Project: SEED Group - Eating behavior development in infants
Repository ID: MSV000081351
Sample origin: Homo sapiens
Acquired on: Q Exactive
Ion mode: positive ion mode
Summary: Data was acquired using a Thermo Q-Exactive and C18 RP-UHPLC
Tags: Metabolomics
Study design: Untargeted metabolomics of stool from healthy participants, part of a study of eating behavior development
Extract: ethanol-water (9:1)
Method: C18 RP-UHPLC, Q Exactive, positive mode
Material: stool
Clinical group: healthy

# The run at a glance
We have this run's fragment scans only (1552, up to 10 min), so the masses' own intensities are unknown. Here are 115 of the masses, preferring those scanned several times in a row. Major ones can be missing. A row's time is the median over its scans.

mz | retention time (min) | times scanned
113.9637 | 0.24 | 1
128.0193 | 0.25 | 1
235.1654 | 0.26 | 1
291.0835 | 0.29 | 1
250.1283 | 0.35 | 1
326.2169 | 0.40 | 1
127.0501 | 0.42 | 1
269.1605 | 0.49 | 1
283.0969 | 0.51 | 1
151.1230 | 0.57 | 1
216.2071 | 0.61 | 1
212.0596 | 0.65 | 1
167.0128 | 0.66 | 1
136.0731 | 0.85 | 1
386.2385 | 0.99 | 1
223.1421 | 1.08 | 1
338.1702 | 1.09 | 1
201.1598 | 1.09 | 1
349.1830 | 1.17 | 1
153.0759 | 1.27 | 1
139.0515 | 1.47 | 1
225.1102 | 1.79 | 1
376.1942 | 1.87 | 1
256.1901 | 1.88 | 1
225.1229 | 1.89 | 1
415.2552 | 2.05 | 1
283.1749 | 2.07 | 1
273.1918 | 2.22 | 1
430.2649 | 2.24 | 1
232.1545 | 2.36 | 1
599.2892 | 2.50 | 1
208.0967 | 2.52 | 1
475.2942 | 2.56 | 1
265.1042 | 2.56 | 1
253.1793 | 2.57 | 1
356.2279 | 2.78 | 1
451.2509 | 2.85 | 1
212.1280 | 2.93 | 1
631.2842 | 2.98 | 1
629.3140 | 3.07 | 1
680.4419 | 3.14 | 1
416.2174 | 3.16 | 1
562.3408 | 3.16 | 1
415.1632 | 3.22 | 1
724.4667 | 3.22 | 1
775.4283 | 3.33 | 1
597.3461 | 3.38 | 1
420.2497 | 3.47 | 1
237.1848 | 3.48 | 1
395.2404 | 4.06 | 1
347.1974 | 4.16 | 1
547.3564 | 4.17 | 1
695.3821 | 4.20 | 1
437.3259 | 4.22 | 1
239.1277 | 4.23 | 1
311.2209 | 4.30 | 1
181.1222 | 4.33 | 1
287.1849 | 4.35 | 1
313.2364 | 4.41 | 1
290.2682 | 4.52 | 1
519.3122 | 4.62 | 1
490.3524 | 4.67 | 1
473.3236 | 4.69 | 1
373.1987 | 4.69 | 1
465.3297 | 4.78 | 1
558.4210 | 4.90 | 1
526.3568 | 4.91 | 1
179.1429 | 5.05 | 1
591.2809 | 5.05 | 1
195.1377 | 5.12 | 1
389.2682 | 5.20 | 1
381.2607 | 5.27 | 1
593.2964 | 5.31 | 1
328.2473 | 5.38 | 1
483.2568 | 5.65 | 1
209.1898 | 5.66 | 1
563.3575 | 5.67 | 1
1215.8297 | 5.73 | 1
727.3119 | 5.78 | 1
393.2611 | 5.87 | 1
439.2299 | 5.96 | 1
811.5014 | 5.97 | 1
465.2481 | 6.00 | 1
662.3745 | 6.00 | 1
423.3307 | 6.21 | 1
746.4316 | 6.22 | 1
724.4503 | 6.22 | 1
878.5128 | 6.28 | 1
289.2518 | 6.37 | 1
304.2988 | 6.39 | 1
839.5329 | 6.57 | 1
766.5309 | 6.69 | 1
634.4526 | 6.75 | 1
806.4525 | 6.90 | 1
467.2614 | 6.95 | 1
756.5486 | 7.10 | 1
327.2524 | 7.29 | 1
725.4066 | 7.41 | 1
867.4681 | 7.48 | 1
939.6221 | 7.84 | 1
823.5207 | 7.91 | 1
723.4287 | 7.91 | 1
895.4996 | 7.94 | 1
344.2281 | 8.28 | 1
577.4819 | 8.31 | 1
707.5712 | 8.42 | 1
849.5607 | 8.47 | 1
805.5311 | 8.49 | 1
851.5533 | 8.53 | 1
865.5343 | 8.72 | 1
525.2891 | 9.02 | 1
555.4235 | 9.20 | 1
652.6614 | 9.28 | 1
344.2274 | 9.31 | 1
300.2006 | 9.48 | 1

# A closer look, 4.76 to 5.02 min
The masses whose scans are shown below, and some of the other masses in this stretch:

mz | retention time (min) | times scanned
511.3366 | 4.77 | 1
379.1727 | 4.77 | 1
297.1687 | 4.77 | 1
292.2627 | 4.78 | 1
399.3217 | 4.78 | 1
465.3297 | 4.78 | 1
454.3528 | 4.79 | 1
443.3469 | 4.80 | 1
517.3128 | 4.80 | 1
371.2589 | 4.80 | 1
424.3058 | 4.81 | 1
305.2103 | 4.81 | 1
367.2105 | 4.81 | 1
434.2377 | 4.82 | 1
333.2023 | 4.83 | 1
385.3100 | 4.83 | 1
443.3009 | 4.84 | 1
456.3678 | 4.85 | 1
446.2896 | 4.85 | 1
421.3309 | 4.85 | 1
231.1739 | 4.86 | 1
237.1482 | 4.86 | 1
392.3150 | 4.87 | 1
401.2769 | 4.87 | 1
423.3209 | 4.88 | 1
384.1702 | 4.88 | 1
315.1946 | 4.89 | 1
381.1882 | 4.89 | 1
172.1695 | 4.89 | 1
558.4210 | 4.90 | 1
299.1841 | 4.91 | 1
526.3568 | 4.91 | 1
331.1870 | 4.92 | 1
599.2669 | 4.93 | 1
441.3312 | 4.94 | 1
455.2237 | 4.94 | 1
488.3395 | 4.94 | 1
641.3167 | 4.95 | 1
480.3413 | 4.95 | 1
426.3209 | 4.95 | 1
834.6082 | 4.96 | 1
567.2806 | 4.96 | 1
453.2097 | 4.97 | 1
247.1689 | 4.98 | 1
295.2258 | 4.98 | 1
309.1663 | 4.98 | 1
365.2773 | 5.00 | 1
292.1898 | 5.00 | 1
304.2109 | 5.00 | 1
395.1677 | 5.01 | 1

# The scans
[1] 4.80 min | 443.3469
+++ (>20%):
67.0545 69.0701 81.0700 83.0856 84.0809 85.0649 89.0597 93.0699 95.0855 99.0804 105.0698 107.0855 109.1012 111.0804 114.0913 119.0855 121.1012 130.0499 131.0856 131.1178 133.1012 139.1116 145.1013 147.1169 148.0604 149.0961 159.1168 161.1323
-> Tentative composition C24H47N2O5+.
Fragment ions:
m/z 67.0545 C5H7+
m/z 69.0701 C5H9+
m/z 81.0700 C6H9+
m/z 83.0856 C6H11+
m/z 84.0809 C5H10N+
m/z 85.0649 C5H9O+
m/z 93.0699 C7H9+
m/z 95.0855 C7H11+
m/z 99.0804 C6H11O+
m/z 105.0698 C8H9+
m/z 107.0855 C8H11+
m/z 109.1012 C8H13+
m/z 111.0804 C7H11O+
m/z 114.0913 C6H12NO+
m/z 119.0855 C9H11+
m/z 130.0499 C5H8NO3+
m/z 131.0856 C10H11+
m/z 131.1178 C6H15N2O+
m/z 139.1116 C9H15O+
m/z 145.1013 C11H13+
m/z 147.1169 C11H15+
m/z 148.0604 C5H10NO4+
m/z 149.0961 C10H13O+
m/z 159.1168 C12H15+
m/z 161.1323 C12H17+

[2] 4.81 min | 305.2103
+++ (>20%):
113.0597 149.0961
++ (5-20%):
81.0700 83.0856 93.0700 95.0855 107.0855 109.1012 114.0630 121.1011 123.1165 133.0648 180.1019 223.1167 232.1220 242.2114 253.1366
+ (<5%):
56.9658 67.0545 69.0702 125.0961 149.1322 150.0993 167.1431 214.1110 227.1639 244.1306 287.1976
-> Likely formula C19H28O3 ([M+H]+, ion C19H29O3+).
Fragment ions:
m/z 67.0545 C5H7+
m/z 69.0702 C5H9+
m/z 81.0700 C6H9+
m/z 83.0856 C6H11+
m/z 93.0700 C7H9+
m/z 95.0855 C7H11+
m/z 107.0855 C8H11+ loss of C11H18O3
m/z 109.1012 C8H13+ loss of C11H16O3
m/z 113.0597 C6H9O2+ loss of C13H20O
m/z 123.1165 C9H15+ loss of C10H14O3
m/z 125.0961 C8H13O+ loss of C11H16O2
m/z 133.0648 C9H9O+ loss of C10H20O2
m/z 149.0961 C10H13O+ loss of C9H16O2
m/z 149.1322 C11H17+ loss of C8H12O3
m/z 167.1431 C11H19O+ loss of C8H10O2

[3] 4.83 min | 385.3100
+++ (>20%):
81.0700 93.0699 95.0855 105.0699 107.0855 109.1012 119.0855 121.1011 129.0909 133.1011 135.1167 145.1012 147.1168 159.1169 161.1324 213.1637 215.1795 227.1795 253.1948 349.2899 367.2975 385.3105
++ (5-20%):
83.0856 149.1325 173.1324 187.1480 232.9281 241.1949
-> Ion formula C26H41O2+; adduct and structure open. Class: Steroids and steroid derivatives.
Fragment ions:
m/z 81.0700 C6H9+
m/z 83.0856 C6H11+
m/z 93.0699 C7H9+
m/z 95.0855 C7H11+
m/z 105.0699 C8H9+
m/z 107.0855 C8H11+
m/z 109.1012 C8H13+
m/z 119.0855 C9H11+
m/z 129.0909 C7H13O2+
m/z 135.1167 C10H15+
m/z 145.1012 C11H13+
m/z 147.1168 C11H15+
m/z 149.1325 C11H17+
m/z 159.1169 C12H15+
m/z 161.1324 C12H17+
m/z 173.1324 C13H17+
m/z 187.1480 C14H19+ loss of C12H22O2
m/z 213.1637 C16H21+ loss of C10H20O2
m/z 215.1795 C16H23+ loss of C10H18O2
m/z 227.1795 C17H23+ loss of C9H18O2
m/z 241.1949 C18H25+ loss of C8H16O2
m/z 253.1948 C19H25+ loss of C7H16O2
m/z 349.2899 C26H37+ loss of 2 H2O
m/z 367.2975 C26H39O+ loss of H2O
m/z 385.3105 C26H41O2+ (precursor)

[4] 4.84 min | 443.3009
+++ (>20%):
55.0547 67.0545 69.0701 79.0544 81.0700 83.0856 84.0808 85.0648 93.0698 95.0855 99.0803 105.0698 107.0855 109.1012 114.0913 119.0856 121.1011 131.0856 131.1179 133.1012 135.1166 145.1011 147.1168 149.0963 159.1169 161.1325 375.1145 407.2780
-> Small ions: 161.1325 C12H17+, 159.1169 C12H15+, 149.0963 C10H13O+, 147.1168 C11H15+, 145.1011 C11H13+, 135.1166 C10H15+, 131.0856 C10H11+, 119.0856 C9H11+, 109.1012 C8H13+, 107.0855 C8H11+, 105.0698 C8H9+, 95.0855 C7H11+, 93.0698 C7H9+, 84.0808 C5H10N+, 83.0856 C6H11+, 81.0700 C6H9+, 79.0544 C6H7+, 69.0701 C5H9+, 67.0545 C5H7+, 55.0547 C4H7+. Often a marker: 84.0808 (lysine or pipecolate immonium); isomers are possible. Tentative formulas, best first: C25H39N4O3+, score 0.12.

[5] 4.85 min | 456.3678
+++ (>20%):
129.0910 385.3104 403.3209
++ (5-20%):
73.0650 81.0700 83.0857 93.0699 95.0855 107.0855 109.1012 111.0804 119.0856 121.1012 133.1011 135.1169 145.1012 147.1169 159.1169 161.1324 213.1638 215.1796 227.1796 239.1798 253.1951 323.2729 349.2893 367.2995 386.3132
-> [M+NH4]+ of C26H46O5; a weak lead is CC(O)C(O)CCC(C)C1CCC2C3C(O)CC4CC(O)CCC4(C)C3CC(O)C12C or something close to it. Class: Steroids and steroid derivatives.
Fragment ions:
m/z 73.0650 C4H9O+
m/z 81.0700 C6H9+
m/z 83.0857 C6H11+
m/z 93.0699 C7H9+
m/z 95.0855 C7H11+
m/z 107.0855 C8H11+
m/z 109.1012 C8H13+
m/z 111.0804 C7H11O+
m/z 119.0856 C9H11+
m/z 129.0910 C7H13O2+
m/z 135.1169 C10H15+
m/z 145.1012 C11H13+
m/z 147.1169 C11H15+
m/z 159.1169 C12H15+
m/z 161.1324 C12H17+
m/z 213.1638 C16H21+
m/z 215.1796 C16H23+
m/z 227.1796 C17H23+
m/z 239.1798 C18H23+
m/z 323.2729 C24H35+
m/z 367.2995 C26H39O+
m/z 385.3104 C26H41O2+
m/z 403.3209 C26H43O3+ loss of 2 H2O + NH3
Ranked candidates for C26H46O5 [M+NH4]+:
0.22 CC(O)C(O)CCC(C)C1CCC2C3C(O)CC4CC(O)CCC4(C)C3CC(O)C12C
0.13 CC(CCC(O)CCO)C1CCC2C3C(O)CC4CC(O)CCC4(C)C3CC(O)C12C
0.65 something else

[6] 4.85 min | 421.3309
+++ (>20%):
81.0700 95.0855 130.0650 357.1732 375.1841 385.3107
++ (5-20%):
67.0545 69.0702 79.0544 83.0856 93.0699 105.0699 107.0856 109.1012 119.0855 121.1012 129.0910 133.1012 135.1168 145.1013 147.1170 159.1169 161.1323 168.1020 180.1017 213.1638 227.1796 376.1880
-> Tentative composition C26H45O4+.
Fragment ions:
m/z 67.0545 C5H7+
m/z 69.0702 C5H9+
m/z 79.0544 C6H7+
m/z 81.0700 C6H9+
m/z 83.0856 C6H11+
m/z 93.0699 C7H9+
m/z 95.0855 C7H11+
m/z 105.0699 C8H9+
m/z 107.0856 C8H11+
m/z 109.1012 C8H13+
m/z 119.0855 C9H11+
m/z 129.0910 C7H13O2+
m/z 135.1168 C10H15+
m/z 145.1013 C11H13+
m/z 147.1170 C11H15+
m/z 159.1169 C12H15+
m/z 161.1323 C12H17+
m/z 213.1638 C16H21+
m/z 227.1796 C17H23+
m/z 385.3107 C26H41O2+ loss of 2 H2O
Ranked candidates for C26H44O4 [M+H]+:
0.05 CC(CC(C)C1CCC2C3C(O)C(C)C4CC(O)CCC4(C)C3CCC12C)C(=O)O
0.04 Obeticholic acid, CCC1C(O)C2C3CCC(C(C)CCC(=O)O)C3(C)CCC2C2(C)CCC(O)CC12
0.04 Dihomodeoxycholic acid, CC(CCCCC(=O)O)C1CCC2C3CCC4CC(O)CCC4(C)C3CC(O)C12C
0.04 CC(CCCC(C)(C)O)C1CCC2C(=CC=C3CC(O)C(O)C(O)C3)CCCC21C
0.83 something else

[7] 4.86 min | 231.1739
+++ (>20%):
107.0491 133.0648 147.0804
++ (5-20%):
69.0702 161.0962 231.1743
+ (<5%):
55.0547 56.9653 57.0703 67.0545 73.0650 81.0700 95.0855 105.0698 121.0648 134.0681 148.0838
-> Ion formula C16H23O+; adduct and structure open.
Fragment ions:
m/z 69.0702 C5H9+ loss of C11H14O
m/z 81.0700 C6H9+ loss of C10H14O
m/z 107.0491 C7H7O+ loss of C9H16
m/z 133.0648 C9H9O+ loss of C7H14
m/z 147.0804 C10H11O+ loss of C6H12
m/z 161.0962 C11H13O+ loss of C5H10
m/z 231.1743 C16H23O+ (precursor)

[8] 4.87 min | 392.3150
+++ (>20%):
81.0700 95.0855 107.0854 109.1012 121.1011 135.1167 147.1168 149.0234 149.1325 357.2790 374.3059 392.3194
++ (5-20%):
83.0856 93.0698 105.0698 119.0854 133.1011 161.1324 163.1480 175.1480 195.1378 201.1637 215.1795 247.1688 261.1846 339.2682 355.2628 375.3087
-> [M+H]+ of C24H41NO3; a weak lead is CC(CCC(=O)O)C1CCC2C3C(O)CC4CC(N)CCC4(C)C3CCC12C or something close to it. Class: Steroids and steroid derivatives.
Fragment ions:
m/z 81.0700 C6H9+
m/z 83.0856 C6H11+
m/z 93.0698 C7H9+
m/z 95.0855 C7H11+
m/z 105.0698 C8H9+
m/z 107.0854 C8H11+
m/z 109.1012 C8H13+
m/z 119.0854 C9H11+
m/z 135.1167 C10H15+
m/z 147.1168 C11H15+
m/z 149.0234 C8H5O3+
m/z 149.1325 C11H17+
m/z 161.1324 C12H17+
m/z 163.1480 C12H19+
m/z 175.1480 C13H19+
m/z 195.1378 C12H19O2+ loss of C12H23NO
m/z 201.1637 C15H21+ loss of C9H21NO3
m/z 215.1795 C16H23+ loss of C8H19NO3
m/z 247.1688 C16H23O2+ loss of C8H19NO
m/z 261.1846 C17H25O2+ loss of C7H17NO
m/z 339.2682 C24H35O+ loss of 2 H2O + NH3
m/z 357.2790 C24H37O2+ loss of H2O + NH3
m/z 374.3059 C24H40NO2+ loss of H2O
m/z 392.3194 C24H42NO3+ (precursor)
Ranked candidates for C24H41NO3 [M+H]+:
0.12 CC(CCC(=O)O)C1CCC2C3C(O)CC4CC(N)CCC4(C)C3CCC12C
0.08 CC(CCC(=O)O)C1CCC2C3CCC4CC(N)CCC4(C)C3CC(O)C12C
0.80 something else

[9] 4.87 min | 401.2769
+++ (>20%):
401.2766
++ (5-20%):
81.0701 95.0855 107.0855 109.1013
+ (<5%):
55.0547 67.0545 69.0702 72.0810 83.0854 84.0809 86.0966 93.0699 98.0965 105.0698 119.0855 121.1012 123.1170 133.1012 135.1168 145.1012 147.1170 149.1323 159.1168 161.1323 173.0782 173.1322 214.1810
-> Small ions: 173.1322 C13H17+, 161.1323 C12H17+, 159.1168 C12H15+, 149.1323 C11H17+, 147.1170 C11H15+, 145.1012 C11H13+, 135.1168 C10H15+, 123.1170 C9H15+, 119.0855 C9H11+, 109.1013 C8H13+, 107.0855 C8H11+, 105.0698 C8H9+, 98.0965 C6H12N+, 95.0855 C7H11+, 93.0699 C7H9+, 86.0966 C5H12N+, 84.0809 C5H10N+, 83.0854 C6H11+, 81.0701 C6H9+, 72.0810 C4H10N+, 69.0702 C5H9+, 67.0545 C5H7+, 55.0547 C4H7+. Often a marker: 86.0966 (leucine or isoleucine immonium), 84.0809 (lysine or pipecolate immonium); isomers are possible. Tentative formulas, best first: C24H37N2O3+, score 0.46.

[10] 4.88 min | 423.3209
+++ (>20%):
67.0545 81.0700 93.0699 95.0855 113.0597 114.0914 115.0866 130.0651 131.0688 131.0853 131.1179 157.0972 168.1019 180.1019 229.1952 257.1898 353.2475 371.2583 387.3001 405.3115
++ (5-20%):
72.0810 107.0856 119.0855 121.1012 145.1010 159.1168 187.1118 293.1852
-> Tentative composition C24H43N2O4+. This scan alone may not settle the call.
Fragment ions:
m/z 67.0545 C5H7+
m/z 72.0810 C4H10N+
m/z 81.0700 C6H9+
m/z 93.0699 C7H9+
m/z 95.0855 C7H11+
m/z 107.0856 C8H11+
m/z 113.0597 C6H9O2+
m/z 114.0914 C6H12NO+
m/z 115.0866 C5H11N2O+
m/z 119.0855 C9H11+
m/z 130.0651 C9H8N+
m/z 131.0853 C10H11+
m/z 131.1179 C6H15N2O+
m/z 145.1010 C11H13+
m/z 157.0972 C7H13N2O2+
m/z 159.1168 C12H15+
m/z 168.1019 C9H14NO2+
m/z 180.1019 C10H14NO2+
m/z 187.1118 C13H15O+
m/z 229.1952 C17H25+ loss of C7H18N2O4
m/z 293.1852 C16H25N2O3+ loss of C8H18O
m/z 387.3001 C24H39N2O2+ loss of 2 H2O
m/z 405.3115 C24H41N2O3+ loss of H2O

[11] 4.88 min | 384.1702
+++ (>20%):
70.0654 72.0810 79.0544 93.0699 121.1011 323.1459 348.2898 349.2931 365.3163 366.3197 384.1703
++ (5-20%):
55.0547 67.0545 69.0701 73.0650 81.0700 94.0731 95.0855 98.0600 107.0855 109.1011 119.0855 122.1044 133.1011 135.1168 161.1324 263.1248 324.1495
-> Small ions: 161.1324 C12H17+, 135.1168 C10H15+, 119.0855 C9H11+, 109.1011 C8H13+, 107.0855 C8H11+, 95.0855 C7H11+, 93.0699 C7H9+, 81.0700 C6H9+, 79.0544 C6H7+, 73.0650 C4H9O+, 72.0810 C4H10N+, 70.0654 C4H8N+, 69.0701 C5H9+, 67.0545 C5H7+, 55.0547 C4H7+. Often a marker: 70.0654 (proline immonium); isomers are possible.

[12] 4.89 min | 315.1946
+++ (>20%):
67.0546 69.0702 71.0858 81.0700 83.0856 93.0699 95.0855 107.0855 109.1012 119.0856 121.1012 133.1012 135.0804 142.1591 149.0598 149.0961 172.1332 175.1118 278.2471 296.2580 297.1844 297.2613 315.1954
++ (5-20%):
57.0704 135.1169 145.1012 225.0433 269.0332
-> Likely formula C20H26O3 ([M+H]+, ion C20H27O3+).
Fragment ions:
m/z 57.0704 C4H9+
m/z 67.0546 C5H7+
m/z 69.0702 C5H9+
m/z 71.0858 C5H11+
m/z 81.0700 C6H9+
m/z 83.0856 C6H11+
m/z 93.0699 C7H9+
m/z 95.0855 C7H11+
m/z 107.0855 C8H11+
m/z 109.1012 C8H13+
m/z 119.0856 C9H11+ loss of C11H16O3
m/z 135.0804 C9H11O+ loss of C11H16O2
m/z 135.1169 C10H15+ loss of C10H12O3
m/z 145.1012 C11H13+ loss of C9H14O3
m/z 149.0598 C9H9O2+ loss of C11H18O
m/z 149.0961 C10H13O+ loss of C10H14O2
m/z 175.1118 C12H15O+ loss of C8H12O2
m/z 297.1844 C20H25O2+ loss of H2O
m/z 315.1954 C20H27O3+ (precursor)
Ranked candidates for C20H26O3 [M+H]+:
0.42 Estradiol acetate, CC(=O)Oc1ccc2c(c1)CCC1C2CCC2(C)C(O)CCC12
0.58 something else

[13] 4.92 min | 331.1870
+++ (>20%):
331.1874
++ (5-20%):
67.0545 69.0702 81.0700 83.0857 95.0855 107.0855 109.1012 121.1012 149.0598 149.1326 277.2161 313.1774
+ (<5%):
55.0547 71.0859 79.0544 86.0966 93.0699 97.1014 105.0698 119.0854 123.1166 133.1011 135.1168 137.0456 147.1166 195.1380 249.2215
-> Neutral losses: H2O to 313.1774. Tentative formulas, best first: C15H27N2O6+, score 0.73. The first would be C15H26N2O6 as [M+H]+. If C15H27N2O6+: fragments: 313.1774 C15H25N2O5+, 195.1380 C12H19O2+, 149.1326 C11H17+, 149.0598 C9H9O2+, 147.1166 C11H15+, 135.1168 C10H15+, 123.1166 C9H15+, 119.0854 C9H11+, 109.1012 C8H13+, 107.0855 C8H11+, 105.0698 C8H9+, 97.1014 C7H13+, 95.0855 C7H11+, 93.0699 C7H9+, 86.0966 C5H12N+, 83.0857 C6H11+, 81.0700 C6H9+, 79.0544 C6H7+, 71.0859 C5H11+, 69.0702 C5H9+, 67.0545 C5H7+, 55.0547 C4H7+.

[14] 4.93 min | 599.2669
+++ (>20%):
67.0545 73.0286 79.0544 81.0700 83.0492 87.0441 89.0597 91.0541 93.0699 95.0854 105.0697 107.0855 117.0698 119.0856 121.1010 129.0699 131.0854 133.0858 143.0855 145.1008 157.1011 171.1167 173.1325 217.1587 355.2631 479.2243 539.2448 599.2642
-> Tentative composition C27H44NaO13+. Another ion of the same compound would help confirm this.
Fragment ions:
m/z 67.0545 C5H7+
m/z 73.0286 C3H5O2+
m/z 79.0544 C6H7+
m/z 81.0700 C6H9+
m/z 83.0492 C5H7O+
m/z 87.0441 C4H7O2+
m/z 89.0597 C4H9O2+
m/z 91.0541 C7H7+
m/z 93.0699 C7H9+
m/z 95.0854 C7H11+
m/z 105.0697 C8H9+
m/z 107.0855 C8H11+
m/z 117.0698 C9H9+
m/z 119.0856 C9H11+
m/z 129.0699 C10H9+
m/z 131.0854 C10H11+
m/z 143.0855 C11H11+
m/z 145.1008 C11H13+
m/z 157.1011 C12H13+
m/z 171.1167 C13H15+
m/z 173.1325 C13H17+
m/z 217.1587 C15H21O+
m/z 355.2631 C24H35O2+
m/z 479.2243 C23H36NaO9+ loss of C4H8O4
m/z 539.2448 C25H40NaO11+ loss of C2H4O2
m/z 599.2642 C27H44NaO13+ (precursor)

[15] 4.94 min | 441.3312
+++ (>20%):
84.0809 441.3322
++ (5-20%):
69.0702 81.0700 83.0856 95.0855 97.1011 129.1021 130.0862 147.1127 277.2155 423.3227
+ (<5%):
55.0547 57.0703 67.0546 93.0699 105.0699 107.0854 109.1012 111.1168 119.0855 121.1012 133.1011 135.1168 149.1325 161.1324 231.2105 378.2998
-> Likely formula C24H44N2O5 ([M+H]+, ion C24H45N2O5+). Class: Carboxylic acids and derivatives.
Fragment ions:
m/z 55.0547 C4H7+
m/z 69.0702 C5H9+
m/z 81.0700 C6H9+
m/z 83.0856 C6H11+
m/z 84.0809 C5H10N+
m/z 95.0855 C7H11+
m/z 97.1011 C7H13+
m/z 107.0854 C8H11+
m/z 109.1012 C8H13+
m/z 129.1021 C6H13N2O+
m/z 130.0862 C6H12NO2+
m/z 147.1127 C6H15N2O2+
m/z 277.2155 C18H29O2+ loss of C6H16N2O3
m/z 423.3227 C24H43N2O4+ loss of H2O
m/z 441.3322 C24H45N2O5+ (precursor)

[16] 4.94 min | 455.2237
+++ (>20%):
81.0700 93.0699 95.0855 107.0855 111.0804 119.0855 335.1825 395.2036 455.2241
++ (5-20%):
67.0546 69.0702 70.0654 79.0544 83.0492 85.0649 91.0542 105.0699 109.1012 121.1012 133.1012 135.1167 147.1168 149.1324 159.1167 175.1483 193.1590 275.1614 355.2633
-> Neutral losses: C2H4O2 to 395.2036, C6H12O6 to 275.1614. Small ions: 159.1167 C12H15+, 149.1324 C11H17+, 147.1168 C11H15+, 135.1167 C10H15+, 119.0855 C9H11+, 109.1012 C8H13+, 107.0855 C8H11+, 105.0699 C8H9+, 95.0855 C7H11+, 93.0699 C7H9+, 91.0542 C7H7+, 81.0700 C6H9+, 79.0544 C6H7+, 70.0654 C4H8N+, 69.0702 C5H9+, 67.0546 C5H7+. Often a marker: 91.0542 (benzyl or tropylium); isomers are possible. Tentative formulas, best first: C18H35N2O11+, score 0.15.

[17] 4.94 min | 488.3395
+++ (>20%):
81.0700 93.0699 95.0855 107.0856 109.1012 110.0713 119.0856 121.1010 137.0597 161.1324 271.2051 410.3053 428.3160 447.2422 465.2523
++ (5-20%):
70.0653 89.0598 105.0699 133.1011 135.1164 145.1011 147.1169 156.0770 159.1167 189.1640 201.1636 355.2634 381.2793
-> Small ions: 161.1324 C12H17+, 159.1167 C12H15+, 147.1169 C11H15+, 145.1011 C11H13+, 135.1164 C10H15+, 119.0856 C9H11+, 109.1012 C8H13+, 107.0856 C8H11+, 105.0699 C8H9+, 95.0855 C7H11+, 93.0699 C7H9+, 89.0598 C4H9O2+, 81.0700 C6H9+, 70.0653 C4H8N+. Often a marker: 70.0653 (proline immonium); isomers are possible.

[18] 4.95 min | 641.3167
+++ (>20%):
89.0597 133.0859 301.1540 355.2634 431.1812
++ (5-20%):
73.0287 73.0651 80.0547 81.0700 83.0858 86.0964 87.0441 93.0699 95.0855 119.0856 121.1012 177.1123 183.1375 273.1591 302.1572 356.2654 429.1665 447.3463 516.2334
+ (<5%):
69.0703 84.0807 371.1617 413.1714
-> Small ions: 119.0856 C9H11+, 95.0855 C7H11+, 93.0699 C7H9+, 89.0597 C4H9O2+, 87.0441 C4H7O2+, 86.0964 C5H12N+, 83.0858 C6H11+, 81.0700 C6H9+, 73.0651 C4H9O+, 73.0287 C3H5O2+. Often a marker: 89.0597 (polyethylene glycol unit); isomers are possible.

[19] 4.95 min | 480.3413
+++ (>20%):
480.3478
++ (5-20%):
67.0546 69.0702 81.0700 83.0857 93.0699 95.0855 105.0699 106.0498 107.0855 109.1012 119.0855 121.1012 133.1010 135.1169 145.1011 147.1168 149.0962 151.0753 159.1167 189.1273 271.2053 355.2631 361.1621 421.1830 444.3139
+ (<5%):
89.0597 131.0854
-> Small ions: 159.1167 C12H15+, 149.0962 C10H13O+, 147.1168 C11H15+, 145.1011 C11H13+, 135.1169 C10H15+, 131.0854 C10H11+, 119.0855 C9H11+, 109.1012 C8H13+, 107.0855 C8H11+, 106.0498 C3H8NO3+, 105.0699 C8H9+, 95.0855 C7H11+, 93.0699 C7H9+, 89.0597 C4H9O2+, 83.0857 C6H11+, 81.0700 C6H9+, 69.0702 C5H9+, 67.0546 C5H7+. Often a marker: 89.0597 (polyethylene glycol unit); isomers are possible.

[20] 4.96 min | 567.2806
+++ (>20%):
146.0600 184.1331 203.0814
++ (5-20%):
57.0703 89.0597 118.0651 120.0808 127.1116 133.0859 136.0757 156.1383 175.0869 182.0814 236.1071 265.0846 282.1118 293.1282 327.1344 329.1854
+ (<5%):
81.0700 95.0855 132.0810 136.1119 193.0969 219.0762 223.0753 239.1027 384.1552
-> Tentative composition C30H39N4O7+.
Fragment ions:
m/z 57.0703 C4H9+
m/z 81.0700 C6H9+
m/z 118.0651 C8H8N+
m/z 120.0808 C8H10N+
m/z 127.1116 C8H15O+
m/z 136.0757 C8H10NO+
m/z 136.1119 C9H14N+
m/z 146.0600 C9H8NO+
m/z 156.1383 C9H18NO+
m/z 175.0869 C10H11N2O+
m/z 182.0814 C9H12NO3+
m/z 184.1331 C10H18NO2+
m/z 193.0969 C10H13N2O2+
m/z 203.0814 C11H11N2O2+
m/z 236.1071 C16H14NO+
m/z 282.1118 C17H16NO3+
m/z 293.1282 C18H17N2O2+
m/z 327.1344 C18H19N2O4+
m/z 329.1854 C19H25N2O3+
m/z 384.1552 C20H22N3O5+ loss of C10H17NO2

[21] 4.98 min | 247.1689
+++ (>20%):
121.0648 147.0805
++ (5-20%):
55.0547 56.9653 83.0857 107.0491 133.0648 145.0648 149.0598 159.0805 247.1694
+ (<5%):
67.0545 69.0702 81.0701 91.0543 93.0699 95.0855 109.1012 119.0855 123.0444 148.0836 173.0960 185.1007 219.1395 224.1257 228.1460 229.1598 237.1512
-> Ion formula C16H23O2+; adduct and structure open.
Fragment ions:
m/z 55.0547 C4H7+ loss of C12H16O2
m/z 81.0701 C6H9+ loss of C10H14O2
m/z 83.0857 C6H11+ loss of C10H12O2
m/z 107.0491 C7H7O+ loss of C9H16O
m/z 121.0648 C8H9O+ loss of C8H14O
m/z 133.0648 C9H9O+ loss of C7H14O
m/z 145.0648 C10H9O+ loss of C6H14O
m/z 147.0805 C10H11O+ loss of C6H12O
m/z 149.0598 C9H9O2+ loss of C7H14
m/z 159.0805 C11H11O+ loss of C5H12O
m/z 229.1598 C16H21O+ loss of H2O
m/z 247.1694 C16H23O2+ (precursor)

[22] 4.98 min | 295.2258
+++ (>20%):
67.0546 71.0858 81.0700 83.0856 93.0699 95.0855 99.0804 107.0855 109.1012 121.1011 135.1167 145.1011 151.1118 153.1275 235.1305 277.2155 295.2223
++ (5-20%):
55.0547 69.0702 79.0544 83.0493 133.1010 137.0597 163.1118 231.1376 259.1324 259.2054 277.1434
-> Ion formula C18H31O3+; adduct and structure open.
Fragment ions:
m/z 55.0547 C4H7+
m/z 67.0546 C5H7+
m/z 69.0702 C5H9+
m/z 71.0858 C5H11+
m/z 79.0544 C6H7+
m/z 81.0700 C6H9+
m/z 83.0493 C5H7O+
m/z 83.0856 C6H11+
m/z 93.0699 C7H9+
m/z 95.0855 C7H11+
m/z 99.0804 C6H11O+ loss of C12H20O2
m/z 107.0855 C8H11+ loss of C10H20O3
m/z 109.1012 C8H13+ loss of C10H18O3
m/z 135.1167 C10H15+ loss of C8H16O3
m/z 137.0597 C8H9O2+ loss of C10H22O
m/z 145.1011 C11H13+
m/z 151.1118 C10H15O+ loss of C8H16O2
m/z 153.1275 C10H17O+ loss of C8H14O2
m/z 163.1118 C11H15O+ loss of C7H16O2
m/z 259.2054 C18H27O+ loss of 2 H2O
m/z 277.2155 C18H29O2+ loss of H2O

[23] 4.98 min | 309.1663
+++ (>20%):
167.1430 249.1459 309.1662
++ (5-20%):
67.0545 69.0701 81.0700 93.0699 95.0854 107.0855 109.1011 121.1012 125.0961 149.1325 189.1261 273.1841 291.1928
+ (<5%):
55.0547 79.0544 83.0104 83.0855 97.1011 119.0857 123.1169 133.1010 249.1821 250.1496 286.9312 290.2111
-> Tentative composition C15H26NaO5+. This scan alone may not settle the call.
Fragment ions:
m/z 55.0547 C4H7+
m/z 67.0545 C5H7+
m/z 69.0701 C5H9+
m/z 79.0544 C6H7+
m/z 81.0700 C6H9+
m/z 83.0104 C2H4NaO2+
m/z 83.0855 C6H11+
m/z 93.0699 C7H9+
m/z 95.0854 C7H11+
m/z 97.1011 C7H13+
m/z 107.0855 C8H11+
m/z 109.1011 C8H13+
m/z 119.0857 C9H11+
m/z 123.1169 C9H15+ loss of C6H11NaO5
m/z 125.0961 C8H13O+ loss of C7H13NaO4
m/z 149.1325 C11H17+ loss of C4H9NaO5
m/z 167.1430 C11H19O+ loss of C4H7NaO4
m/z 189.1261 C11H18NaO+ loss of C4H8O4
m/z 249.1459 C13H22NaO3+ loss of C2H4O2
m/z 309.1662 C15H26NaO5+ (precursor)

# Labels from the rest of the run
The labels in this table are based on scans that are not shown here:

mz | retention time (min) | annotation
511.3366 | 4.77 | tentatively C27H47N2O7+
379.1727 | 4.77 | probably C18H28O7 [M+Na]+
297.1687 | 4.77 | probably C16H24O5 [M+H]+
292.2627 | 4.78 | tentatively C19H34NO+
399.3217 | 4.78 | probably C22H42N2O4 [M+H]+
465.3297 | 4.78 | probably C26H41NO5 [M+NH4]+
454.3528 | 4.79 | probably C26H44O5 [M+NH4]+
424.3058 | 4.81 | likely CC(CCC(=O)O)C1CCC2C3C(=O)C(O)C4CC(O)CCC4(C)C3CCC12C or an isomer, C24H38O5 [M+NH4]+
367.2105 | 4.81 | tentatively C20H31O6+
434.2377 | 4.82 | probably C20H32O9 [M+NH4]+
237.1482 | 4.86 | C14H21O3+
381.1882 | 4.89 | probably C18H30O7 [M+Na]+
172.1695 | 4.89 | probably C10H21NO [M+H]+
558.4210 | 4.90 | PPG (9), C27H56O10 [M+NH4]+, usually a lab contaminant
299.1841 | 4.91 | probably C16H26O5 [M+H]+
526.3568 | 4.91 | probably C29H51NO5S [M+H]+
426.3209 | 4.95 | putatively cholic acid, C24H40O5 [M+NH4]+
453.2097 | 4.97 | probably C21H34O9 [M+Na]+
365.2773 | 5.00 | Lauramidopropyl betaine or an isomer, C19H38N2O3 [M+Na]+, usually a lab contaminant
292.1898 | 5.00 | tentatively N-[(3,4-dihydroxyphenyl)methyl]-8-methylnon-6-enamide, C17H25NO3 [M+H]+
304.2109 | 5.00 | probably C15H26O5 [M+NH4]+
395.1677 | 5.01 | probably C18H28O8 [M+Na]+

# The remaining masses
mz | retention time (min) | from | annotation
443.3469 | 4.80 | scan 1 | tentatively C24H47N2O5+
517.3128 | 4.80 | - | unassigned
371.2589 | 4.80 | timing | probably [M+H-2H2O]+ of the molecule that gives 424.3058 (C24H38O5)
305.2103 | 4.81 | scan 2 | probably C19H28O3 [M+H]+
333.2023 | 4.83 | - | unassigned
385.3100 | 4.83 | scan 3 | C26H41O2+
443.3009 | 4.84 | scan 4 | unassigned
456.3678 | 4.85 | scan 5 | tentatively CC(O)C(O)CCC(C)C1CCC2C3C(O)CC4CC(O)CCC4(C)C3CC(O)C12C or an isomer, C26H46O5 [M+NH4]+
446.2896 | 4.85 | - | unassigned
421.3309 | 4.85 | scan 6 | tentatively C26H45O4+
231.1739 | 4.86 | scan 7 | C16H23O+
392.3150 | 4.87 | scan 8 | tentatively CC(CCC(=O)O)C1CCC2C3C(O)CC4CC(N)CCC4(C)C3CCC12C or an isomer, C24H41NO3 [M+H]+
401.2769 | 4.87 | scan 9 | unassigned
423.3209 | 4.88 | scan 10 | tentatively C24H43N2O4+
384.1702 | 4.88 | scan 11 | unassigned
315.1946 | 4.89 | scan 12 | probably C20H26O3 [M+H]+
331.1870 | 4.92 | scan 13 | unassigned
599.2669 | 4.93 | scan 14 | tentatively C27H44NaO13+
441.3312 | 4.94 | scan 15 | probably C24H44N2O5 [M+H]+
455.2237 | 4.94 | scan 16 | unassigned
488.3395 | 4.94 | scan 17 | unassigned
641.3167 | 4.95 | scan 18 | unassigned
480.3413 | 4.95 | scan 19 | unassigned
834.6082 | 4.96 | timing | probably [2M+NH4]+ of the molecule that gives 426.3209 (putatively cholic acid)
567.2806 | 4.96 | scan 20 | tentatively C30H39N4O7+
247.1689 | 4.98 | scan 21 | C16H23O2+
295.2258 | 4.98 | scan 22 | C18H31O3+
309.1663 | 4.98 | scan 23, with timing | probably [M+Na]+ of the molecule that gives 304.2109 (C15H26O5)

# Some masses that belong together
- At 4.81 min, 2 masses probably come from one molecule, likely CC(CCC(=O)O)C1CCC2C3C(=O)C(O)C4CC(O)CCC4(C)C3CCC12C or an isomer (C24H38O5): 424.3058 [M+NH4]+ and 371.2589 [M+H-2H2O]+.
- At 4.95 min, 2 masses probably come from one molecule, putatively cholic acid (C24H40O5): 426.3209 [M+NH4]+ and 834.6082 [2M+NH4]+.
- At 5.00 min, 2 masses probably come from one molecule, C15H26O5: 304.2109 [M+NH4]+ and 309.1663 [M+Na]+.